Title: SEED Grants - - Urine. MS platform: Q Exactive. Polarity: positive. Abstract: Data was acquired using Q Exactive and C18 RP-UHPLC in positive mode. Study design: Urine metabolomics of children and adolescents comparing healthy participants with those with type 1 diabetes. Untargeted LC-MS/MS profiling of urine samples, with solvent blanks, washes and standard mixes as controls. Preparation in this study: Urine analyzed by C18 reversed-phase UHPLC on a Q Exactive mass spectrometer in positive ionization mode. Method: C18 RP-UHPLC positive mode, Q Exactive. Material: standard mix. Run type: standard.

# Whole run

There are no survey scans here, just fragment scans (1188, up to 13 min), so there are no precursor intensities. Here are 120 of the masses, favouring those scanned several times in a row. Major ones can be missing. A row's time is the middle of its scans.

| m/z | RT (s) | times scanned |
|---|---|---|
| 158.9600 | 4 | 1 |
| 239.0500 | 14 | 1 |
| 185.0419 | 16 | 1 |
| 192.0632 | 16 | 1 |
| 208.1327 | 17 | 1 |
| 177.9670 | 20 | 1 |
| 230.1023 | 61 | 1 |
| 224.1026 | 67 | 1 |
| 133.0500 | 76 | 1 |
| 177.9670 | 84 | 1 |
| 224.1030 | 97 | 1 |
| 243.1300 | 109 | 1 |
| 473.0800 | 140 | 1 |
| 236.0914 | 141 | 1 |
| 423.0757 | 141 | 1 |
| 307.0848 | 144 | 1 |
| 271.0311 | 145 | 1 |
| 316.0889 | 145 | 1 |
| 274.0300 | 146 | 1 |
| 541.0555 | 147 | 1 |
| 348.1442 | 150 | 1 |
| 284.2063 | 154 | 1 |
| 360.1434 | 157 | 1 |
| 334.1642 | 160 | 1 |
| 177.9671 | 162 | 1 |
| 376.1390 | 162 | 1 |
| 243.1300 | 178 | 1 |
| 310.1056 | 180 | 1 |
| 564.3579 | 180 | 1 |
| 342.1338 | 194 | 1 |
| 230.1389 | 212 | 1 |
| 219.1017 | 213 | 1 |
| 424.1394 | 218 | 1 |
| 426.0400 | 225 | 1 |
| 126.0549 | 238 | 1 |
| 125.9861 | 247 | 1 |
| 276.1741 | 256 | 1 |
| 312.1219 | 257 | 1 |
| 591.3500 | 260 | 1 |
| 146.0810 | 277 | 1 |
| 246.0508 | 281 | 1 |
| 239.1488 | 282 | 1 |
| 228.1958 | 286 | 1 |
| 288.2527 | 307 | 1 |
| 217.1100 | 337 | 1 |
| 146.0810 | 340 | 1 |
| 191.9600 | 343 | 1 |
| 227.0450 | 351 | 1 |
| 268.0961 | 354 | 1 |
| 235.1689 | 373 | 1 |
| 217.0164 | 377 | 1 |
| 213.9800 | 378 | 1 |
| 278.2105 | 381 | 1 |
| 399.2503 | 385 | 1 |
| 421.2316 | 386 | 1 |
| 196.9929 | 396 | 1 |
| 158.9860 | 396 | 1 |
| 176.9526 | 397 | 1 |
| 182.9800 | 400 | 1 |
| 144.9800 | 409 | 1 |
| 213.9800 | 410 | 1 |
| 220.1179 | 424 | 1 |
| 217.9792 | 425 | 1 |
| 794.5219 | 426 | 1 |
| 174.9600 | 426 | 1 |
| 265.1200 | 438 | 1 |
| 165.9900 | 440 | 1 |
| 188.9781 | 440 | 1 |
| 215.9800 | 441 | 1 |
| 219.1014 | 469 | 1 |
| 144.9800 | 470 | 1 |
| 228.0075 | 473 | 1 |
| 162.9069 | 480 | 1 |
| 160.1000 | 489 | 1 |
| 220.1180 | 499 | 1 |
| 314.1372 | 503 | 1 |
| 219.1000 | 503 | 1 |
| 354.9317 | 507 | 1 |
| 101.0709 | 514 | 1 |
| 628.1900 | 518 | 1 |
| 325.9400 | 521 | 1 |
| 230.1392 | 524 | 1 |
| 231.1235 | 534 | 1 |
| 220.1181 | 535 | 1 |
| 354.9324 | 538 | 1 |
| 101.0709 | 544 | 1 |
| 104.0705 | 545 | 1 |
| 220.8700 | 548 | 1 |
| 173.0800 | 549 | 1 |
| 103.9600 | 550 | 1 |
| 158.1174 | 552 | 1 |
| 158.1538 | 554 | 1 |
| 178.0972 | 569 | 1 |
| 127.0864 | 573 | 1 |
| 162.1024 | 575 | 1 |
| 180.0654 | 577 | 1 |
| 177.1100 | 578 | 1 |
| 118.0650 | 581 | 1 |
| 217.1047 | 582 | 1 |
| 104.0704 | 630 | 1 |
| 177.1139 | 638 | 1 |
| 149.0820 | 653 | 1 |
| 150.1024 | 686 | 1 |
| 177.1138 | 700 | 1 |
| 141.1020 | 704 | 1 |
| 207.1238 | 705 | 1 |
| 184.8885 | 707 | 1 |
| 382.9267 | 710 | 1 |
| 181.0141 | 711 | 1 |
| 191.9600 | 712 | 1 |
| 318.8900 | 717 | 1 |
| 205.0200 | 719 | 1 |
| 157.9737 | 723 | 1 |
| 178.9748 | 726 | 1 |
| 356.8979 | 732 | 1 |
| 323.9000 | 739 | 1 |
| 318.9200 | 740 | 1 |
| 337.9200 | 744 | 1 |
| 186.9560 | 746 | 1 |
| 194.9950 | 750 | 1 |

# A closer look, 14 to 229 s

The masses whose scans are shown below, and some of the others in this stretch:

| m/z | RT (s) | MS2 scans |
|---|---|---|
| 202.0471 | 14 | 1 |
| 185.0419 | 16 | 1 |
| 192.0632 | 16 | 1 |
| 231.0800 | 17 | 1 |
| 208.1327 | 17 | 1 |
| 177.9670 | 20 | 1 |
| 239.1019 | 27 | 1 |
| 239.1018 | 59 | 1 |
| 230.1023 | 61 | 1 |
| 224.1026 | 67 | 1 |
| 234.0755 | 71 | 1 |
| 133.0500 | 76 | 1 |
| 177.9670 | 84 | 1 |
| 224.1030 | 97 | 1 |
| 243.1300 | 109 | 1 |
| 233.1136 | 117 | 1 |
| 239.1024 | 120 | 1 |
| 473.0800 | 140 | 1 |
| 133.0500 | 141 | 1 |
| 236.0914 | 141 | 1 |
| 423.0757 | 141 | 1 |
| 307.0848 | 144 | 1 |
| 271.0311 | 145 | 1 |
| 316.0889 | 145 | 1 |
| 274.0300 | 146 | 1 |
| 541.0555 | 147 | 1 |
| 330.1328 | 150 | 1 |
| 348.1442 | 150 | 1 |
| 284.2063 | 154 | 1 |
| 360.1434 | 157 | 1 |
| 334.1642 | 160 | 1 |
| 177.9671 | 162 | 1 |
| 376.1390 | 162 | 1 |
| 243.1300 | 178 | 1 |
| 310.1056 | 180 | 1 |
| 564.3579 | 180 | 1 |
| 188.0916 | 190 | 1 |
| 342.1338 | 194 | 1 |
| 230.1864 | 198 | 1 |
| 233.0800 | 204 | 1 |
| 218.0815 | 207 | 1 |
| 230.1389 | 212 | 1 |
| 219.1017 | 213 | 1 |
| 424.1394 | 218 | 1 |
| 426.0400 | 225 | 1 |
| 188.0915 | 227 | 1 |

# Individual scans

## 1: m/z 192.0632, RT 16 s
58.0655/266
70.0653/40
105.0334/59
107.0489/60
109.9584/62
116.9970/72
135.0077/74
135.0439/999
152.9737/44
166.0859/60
Small ions: 107.0489 C7H7O+, 58.0655 C3H8N+.

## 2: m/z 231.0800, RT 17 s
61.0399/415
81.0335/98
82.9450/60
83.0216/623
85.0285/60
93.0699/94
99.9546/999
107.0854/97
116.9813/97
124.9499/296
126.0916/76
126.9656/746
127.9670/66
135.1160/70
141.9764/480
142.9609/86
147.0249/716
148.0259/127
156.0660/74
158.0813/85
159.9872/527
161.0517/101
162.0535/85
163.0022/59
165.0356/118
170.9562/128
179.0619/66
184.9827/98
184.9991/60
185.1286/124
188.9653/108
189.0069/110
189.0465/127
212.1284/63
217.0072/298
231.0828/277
Small ions: 158.0813 C7H12NO3+, 156.0660 C7H10NO3+, 126.0916 C7H12NO+, 107.0854 C8H11+, 93.0699 C7H9+, 85.0285 C4H5O2+, 81.0335 C5H5O+.

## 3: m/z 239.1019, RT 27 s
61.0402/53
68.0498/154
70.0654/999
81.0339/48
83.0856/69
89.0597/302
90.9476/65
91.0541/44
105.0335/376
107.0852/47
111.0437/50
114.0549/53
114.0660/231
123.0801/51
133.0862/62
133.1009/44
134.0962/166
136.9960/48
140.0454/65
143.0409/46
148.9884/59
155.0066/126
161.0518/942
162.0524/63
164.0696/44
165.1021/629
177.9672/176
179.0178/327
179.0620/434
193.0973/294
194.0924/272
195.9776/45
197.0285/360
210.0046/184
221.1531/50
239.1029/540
C11H15N2O4+; most likely C11H14N2O4 as [M+H]+. No structure assigned.

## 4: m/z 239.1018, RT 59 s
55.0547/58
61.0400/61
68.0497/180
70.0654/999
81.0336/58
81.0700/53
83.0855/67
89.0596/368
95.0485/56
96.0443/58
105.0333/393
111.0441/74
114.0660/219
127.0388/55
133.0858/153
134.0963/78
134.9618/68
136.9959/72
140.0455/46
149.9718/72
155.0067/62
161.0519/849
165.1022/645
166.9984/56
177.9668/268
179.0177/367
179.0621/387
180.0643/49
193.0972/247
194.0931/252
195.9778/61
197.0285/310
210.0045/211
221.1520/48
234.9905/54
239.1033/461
C11H15N2O4+; most likely C11H14N2O4 as [M+H]+. No structure assigned.

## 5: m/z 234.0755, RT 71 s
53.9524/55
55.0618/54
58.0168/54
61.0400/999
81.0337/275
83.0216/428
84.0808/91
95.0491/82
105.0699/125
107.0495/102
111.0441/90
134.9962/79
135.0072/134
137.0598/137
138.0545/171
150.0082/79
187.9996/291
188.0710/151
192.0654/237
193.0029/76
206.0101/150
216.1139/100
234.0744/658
Mass differences fit C2H2O to 192.0654, CH2O2 to 188.0710. Small ions: 111.0441 C6H7O2+, 107.0495 C7H7O+, 105.0699 C8H9+, 95.0491 C6H7O+, 84.0808 C5H10N+, 81.0337 C5H5O+.

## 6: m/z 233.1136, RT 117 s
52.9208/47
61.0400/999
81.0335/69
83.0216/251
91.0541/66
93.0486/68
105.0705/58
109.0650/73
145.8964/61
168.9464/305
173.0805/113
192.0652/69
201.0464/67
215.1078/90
Small ions: 109.0650 C7H9O+, 105.0705 C8H9+, 91.0541 C7H7+, 81.0335 C5H5O+.

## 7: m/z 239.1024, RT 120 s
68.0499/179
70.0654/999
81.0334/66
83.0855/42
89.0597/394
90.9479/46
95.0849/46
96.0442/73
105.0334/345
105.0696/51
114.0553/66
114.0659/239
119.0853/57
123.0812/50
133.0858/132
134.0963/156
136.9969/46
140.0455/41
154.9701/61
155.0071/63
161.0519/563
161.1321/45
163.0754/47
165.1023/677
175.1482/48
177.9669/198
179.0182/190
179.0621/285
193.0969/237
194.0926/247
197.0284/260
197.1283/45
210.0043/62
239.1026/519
C11H15N2O4+; most likely C11H14N2O4 as [M+H]+. No structure assigned. Class: Carboxylic acids and derivatives.
Candidates for C11H14N2O4 [M+H]+, with the chance of each:
O=C(O)C1CCC2C(=O)N3CCCC3C(=O)N12 (in silico): 0.05
O=C1OC2(OC(=O)C3CCCN32)N2CCCC12: 0.05
something else: 0.90
Peaks:
68.0499 C4H6N+
70.0654 C4H8N+
81.0334 C5H5O+
83.0855 C6H11+
89.0597 C4H9O2+
95.0849 C7H11+
96.0442 C5H6NO+
105.0334 C7H5O+
105.0696 C8H9+
114.0553 C5H8NO2+
119.0853 C9H11+
123.0812 C8H11O+
134.0963 C9H12N+
163.0754 C10H11O2+ (CH4N2O2 lost)
165.1023 C9H13N2O+ (C2H2O3 lost)
193.0969 C10H13N2O2+ (CH2O2 lost)
239.1026 C11H15N2O4+ (precursor)

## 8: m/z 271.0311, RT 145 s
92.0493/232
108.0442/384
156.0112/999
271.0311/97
[M+H]+, C9H10N4O2S2, Cc1nnc(NS(=O)(=O)c2ccc(N)cc2)s1, sulfamethizole [level 2]. Compound class: Benzenoids > Benzene and substituted derivatives.
Peaks:
92.0493 C6H6N+ from *c1ccc(N)cc1
108.0442 C6H6NO+
156.0112 C6H6NO2S+ from *S(=O)(=O)c1ccc(N)cc1
271.0311 C9H11N4O2S2+ (precursor)

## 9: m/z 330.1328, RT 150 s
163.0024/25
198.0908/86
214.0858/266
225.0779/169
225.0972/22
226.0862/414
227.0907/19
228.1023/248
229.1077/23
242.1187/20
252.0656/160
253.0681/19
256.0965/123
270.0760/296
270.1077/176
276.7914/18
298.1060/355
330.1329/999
The ion is C18H20NO5+.
Peaks:
198.0908 C13H12NO+
214.0858 C13H12NO2+
225.0779 C14H11NO2+•
226.0862 C14H12NO2+
228.1023 C14H14NO2+
252.0656 C15H10NO3+
256.0965 C15H14NO3+ (C3H6O2 lost)
270.0760 C15H12NO4+ (C3H8O lost)
298.1060 C17H16NO4+ (CH4O lost)
330.1329 C18H20NO5+ (precursor)

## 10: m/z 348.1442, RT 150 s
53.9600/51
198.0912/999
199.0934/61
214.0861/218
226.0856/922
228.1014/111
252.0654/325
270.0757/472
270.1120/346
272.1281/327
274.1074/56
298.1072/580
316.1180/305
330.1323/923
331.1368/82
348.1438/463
C18H22NO6+; most likely C18H21NO6 as [M+H]+. No structure assigned.
Peaks:
198.0912 C13H12NO+
214.0861 C13H12NO2+
226.0856 C14H12NO2+
228.1014 C14H14NO2+
252.0654 C15H10NO3+
270.0757 C15H12NO4+
270.1120 C16H16NO3+ (C2H6O3 lost)
272.1281 C16H18NO3+ (C2H4O3 lost)
274.1074 C15H16NO4+ (C3H6O2 lost)
298.1072 C17H16NO4+
316.1180 C17H18NO5+ (CH4O lost)
330.1323 C18H20NO5+ (H2O lost)
348.1438 C18H22NO6+ (precursor)

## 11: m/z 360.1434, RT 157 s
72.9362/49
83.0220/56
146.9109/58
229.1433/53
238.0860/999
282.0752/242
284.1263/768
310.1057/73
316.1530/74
C19H22NO6+; most likely C19H21NO6 as [M+H]+. No structure assigned.
Peaks:
238.0860 C15H12NO2+
282.0752 C16H12NO4+
310.1057 C18H16NO4+
316.1530 C18H22NO4+ (CO2 lost)

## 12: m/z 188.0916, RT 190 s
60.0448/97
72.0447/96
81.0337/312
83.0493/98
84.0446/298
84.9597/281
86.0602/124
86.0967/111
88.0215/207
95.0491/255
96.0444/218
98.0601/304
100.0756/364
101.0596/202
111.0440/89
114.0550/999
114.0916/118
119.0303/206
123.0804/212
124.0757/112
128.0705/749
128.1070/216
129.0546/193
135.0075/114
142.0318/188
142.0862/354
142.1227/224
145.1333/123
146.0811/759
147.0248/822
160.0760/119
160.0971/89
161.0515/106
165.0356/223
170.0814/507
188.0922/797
C8H14NO4+; most likely C8H13NO4 as [M+H]+. No structure assigned.
Peaks:
60.0448 C2H6NO+
72.0447 C3H6NO+
81.0337 C5H5O+
83.0493 C5H7O+
84.0446 C4H6NO+
86.0602 C4H8NO+
86.0967 C5H12N+
95.0491 C6H7O+ (C2H7NO3 lost)
96.0444 C5H6NO+ (C3H8O3 lost)
98.0601 C5H8NO+ (C3H6O3 lost)
100.0756 C5H10NO+ (C3H4O3 lost)
101.0596 C5H9O2+ (C3H5NO2 lost)
111.0440 C6H7O2+ (C2H7NO2 lost)
114.0550 C5H8NO2+ (C3H6O2 lost)
114.0916 C6H12NO+ (C2H2O3 lost)
124.0757 C7H10NO+ (CH2O2 + H2O lost)
128.0705 C6H10NO2+ (C2H4O2 lost)
129.0546 C6H9O3+ (C2H5NO lost)
142.0862 C7H12NO2+ (CH2O2 lost)
146.0811 C6H12NO3+ (C2H2O lost)
160.0971 C7H14NO3+ (CO lost)
170.0814 C8H12NO3+ (H2O lost)
188.0922 C8H14NO4+ (precursor)

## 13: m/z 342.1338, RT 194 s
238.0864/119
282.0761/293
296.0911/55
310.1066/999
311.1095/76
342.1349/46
Tentative composition C19H20NO5+.
Peaks:
238.0864 C15H12NO2+
282.0761 C16H12NO4+ (C3H8O lost)
296.0911 C17H14NO4+ (C2H6O lost)
310.1066 C18H16NO4+ (CH4O lost)
342.1349 C19H20NO5+ (precursor)

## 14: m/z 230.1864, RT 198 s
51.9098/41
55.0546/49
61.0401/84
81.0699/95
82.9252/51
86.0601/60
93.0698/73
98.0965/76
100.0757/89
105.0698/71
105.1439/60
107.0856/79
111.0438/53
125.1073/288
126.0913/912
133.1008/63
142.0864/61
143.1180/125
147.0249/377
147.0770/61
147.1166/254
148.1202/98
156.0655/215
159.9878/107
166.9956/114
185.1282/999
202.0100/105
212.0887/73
Tentative composition C11H24N3O2+.
Peaks:
55.0546 C4H7+
81.0699 C6H9+
86.0601 C4H8NO+
93.0698 C7H9+
98.0965 C6H12N+
100.0757 C5H10NO+
105.0698 C8H9+
107.0856 C8H11+
111.0438 C6H7O2+
125.1073 C7H13N2+
126.0913 C7H12NO+
133.1008 C10H13+
142.0864 C7H12NO2+ (C4H12N2 lost)
143.1180 C7H15N2O+ (C4H9NO lost)
185.1282 C9H17N2O2+ (C2H7N lost)

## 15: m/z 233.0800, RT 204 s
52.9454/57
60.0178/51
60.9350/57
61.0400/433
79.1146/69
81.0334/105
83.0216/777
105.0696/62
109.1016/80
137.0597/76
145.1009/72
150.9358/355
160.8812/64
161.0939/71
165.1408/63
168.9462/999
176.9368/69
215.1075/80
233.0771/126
Small ions: 145.1009 C11H13+, 109.1016 C8H13+, 105.0696 C8H9+, 81.0334 C5H5O+.

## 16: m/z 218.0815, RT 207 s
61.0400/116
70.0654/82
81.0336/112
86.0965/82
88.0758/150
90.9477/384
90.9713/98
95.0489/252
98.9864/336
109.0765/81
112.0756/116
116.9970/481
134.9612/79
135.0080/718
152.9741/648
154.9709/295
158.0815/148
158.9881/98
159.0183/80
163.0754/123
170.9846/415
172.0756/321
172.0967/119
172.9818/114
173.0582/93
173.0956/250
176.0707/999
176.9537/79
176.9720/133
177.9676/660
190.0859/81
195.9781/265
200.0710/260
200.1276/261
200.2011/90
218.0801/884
Tentative composition C12H12NO3+. The call may need more than this one scan.

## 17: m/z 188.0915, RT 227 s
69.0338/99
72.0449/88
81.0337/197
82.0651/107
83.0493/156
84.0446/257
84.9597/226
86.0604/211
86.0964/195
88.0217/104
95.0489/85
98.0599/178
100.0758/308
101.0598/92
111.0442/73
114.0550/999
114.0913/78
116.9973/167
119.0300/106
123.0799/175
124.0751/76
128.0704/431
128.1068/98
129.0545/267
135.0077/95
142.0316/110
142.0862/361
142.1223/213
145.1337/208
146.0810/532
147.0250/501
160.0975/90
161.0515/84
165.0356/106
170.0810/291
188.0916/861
C8H14NO4+; most likely C8H13NO4 as [M+H]+. No structure assigned.
Peaks:
69.0338 C4H5O+
72.0449 C3H6NO+
81.0337 C5H5O+
82.0651 C5H8N+
83.0493 C5H7O+
84.0446 C4H6NO+
86.0604 C4H8NO+
86.0964 C5H12N+
95.0489 C6H7O+ (C2H7NO3 lost)
98.0599 C5H8NO+ (C3H6O3 lost)
100.0758 C5H10NO+ (C3H4O3 lost)
101.0598 C5H9O2+ (C3H5NO2 lost)
111.0442 C6H7O2+ (C2H7NO2 lost)
114.0550 C5H8NO2+ (C3H6O2 lost)
114.0913 C6H12NO+ (C2H2O3 lost)
124.0751 C7H10NO+ (CH2O2 + H2O lost)
128.0704 C6H10NO2+ (C2H4O2 lost)
129.0545 C6H9O3+ (C2H5NO lost)
142.0862 C7H12NO2+ (CH2O2 lost)
146.0810 C6H12NO3+ (C2H2O lost)
160.0975 C7H14NO3+ (CO lost)
170.0810 C8H12NO3+ (H2O lost)
188.0916 C8H14NO4+ (precursor)

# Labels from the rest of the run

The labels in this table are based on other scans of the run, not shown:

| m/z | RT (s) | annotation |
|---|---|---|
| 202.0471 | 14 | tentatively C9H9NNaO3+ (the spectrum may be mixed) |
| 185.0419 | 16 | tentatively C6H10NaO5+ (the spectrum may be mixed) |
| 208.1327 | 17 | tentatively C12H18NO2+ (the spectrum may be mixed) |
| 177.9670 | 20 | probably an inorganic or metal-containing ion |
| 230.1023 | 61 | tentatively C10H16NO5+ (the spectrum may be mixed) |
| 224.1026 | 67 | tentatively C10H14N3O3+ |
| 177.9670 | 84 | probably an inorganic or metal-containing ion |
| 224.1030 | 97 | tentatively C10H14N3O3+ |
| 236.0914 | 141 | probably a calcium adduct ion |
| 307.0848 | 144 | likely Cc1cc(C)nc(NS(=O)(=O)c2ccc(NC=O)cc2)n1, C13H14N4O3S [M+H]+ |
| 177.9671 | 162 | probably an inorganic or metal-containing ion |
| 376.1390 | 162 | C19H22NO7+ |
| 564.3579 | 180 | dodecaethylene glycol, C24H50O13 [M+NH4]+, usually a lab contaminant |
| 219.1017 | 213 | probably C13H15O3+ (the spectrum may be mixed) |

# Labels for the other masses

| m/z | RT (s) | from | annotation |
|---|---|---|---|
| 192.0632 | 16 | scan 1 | no label |
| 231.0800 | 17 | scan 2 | no label |
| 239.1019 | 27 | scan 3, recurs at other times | probably C11H14N2O4 [M+H]+ (perhaps background, or a peak's tail) |
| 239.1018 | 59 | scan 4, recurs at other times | probably C11H14N2O4 [M+H]+ (perhaps background, or a peak's tail) |
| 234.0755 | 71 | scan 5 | no label |
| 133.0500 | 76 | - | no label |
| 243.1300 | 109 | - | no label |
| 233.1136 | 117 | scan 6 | no label |
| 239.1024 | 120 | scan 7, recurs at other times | probably C11H14N2O4 [M+H]+ (perhaps background, or a peak's tail) |
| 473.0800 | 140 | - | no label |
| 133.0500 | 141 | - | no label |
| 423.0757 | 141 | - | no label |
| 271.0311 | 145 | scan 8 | putatively sulfamethizole, C9H10N4O2S2 [M+H]+, often an added standard |
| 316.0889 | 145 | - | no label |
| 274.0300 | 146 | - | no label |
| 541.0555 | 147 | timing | probably [2M+H]+ of the molecule that gives 271.0311 (putatively sulfamethizole), often an added standard |
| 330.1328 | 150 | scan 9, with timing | probably [M+H-H2O]+ of the molecule that gives 348.1442 (C18H21NO6) |
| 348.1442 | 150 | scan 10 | probably C18H21NO6 [M+H]+ |
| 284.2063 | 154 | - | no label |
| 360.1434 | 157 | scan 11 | probably C19H21NO6 [M+H]+ |
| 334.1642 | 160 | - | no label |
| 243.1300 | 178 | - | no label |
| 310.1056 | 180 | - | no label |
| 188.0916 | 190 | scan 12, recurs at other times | probably C8H13NO4 [M+H]+ (perhaps background, or a peak's tail) |
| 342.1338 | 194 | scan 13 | tentatively C19H20NO5+ |
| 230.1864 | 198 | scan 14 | tentatively C11H24N3O2+ |
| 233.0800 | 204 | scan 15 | no label |
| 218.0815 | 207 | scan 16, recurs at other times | tentatively C12H12NO3+ (perhaps background, or a peak's tail) |
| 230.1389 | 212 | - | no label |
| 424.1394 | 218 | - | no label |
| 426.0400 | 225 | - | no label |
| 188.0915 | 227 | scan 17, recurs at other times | probably C8H13NO4 [M+H]+ (perhaps background, or a peak's tail) |

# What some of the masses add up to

- At 145 s, 2 masses probably come from one molecule, putatively sulfamethizole (C9H10N4O2S2), often an added standard: 271.0311 [M+H]+ and 541.0555 [2M+H]+.
- At 150 s, 2 masses probably come from one molecule, C18H21NO6: 348.1442 [M+H]+ and 330.1328 [M+H-H2O]+.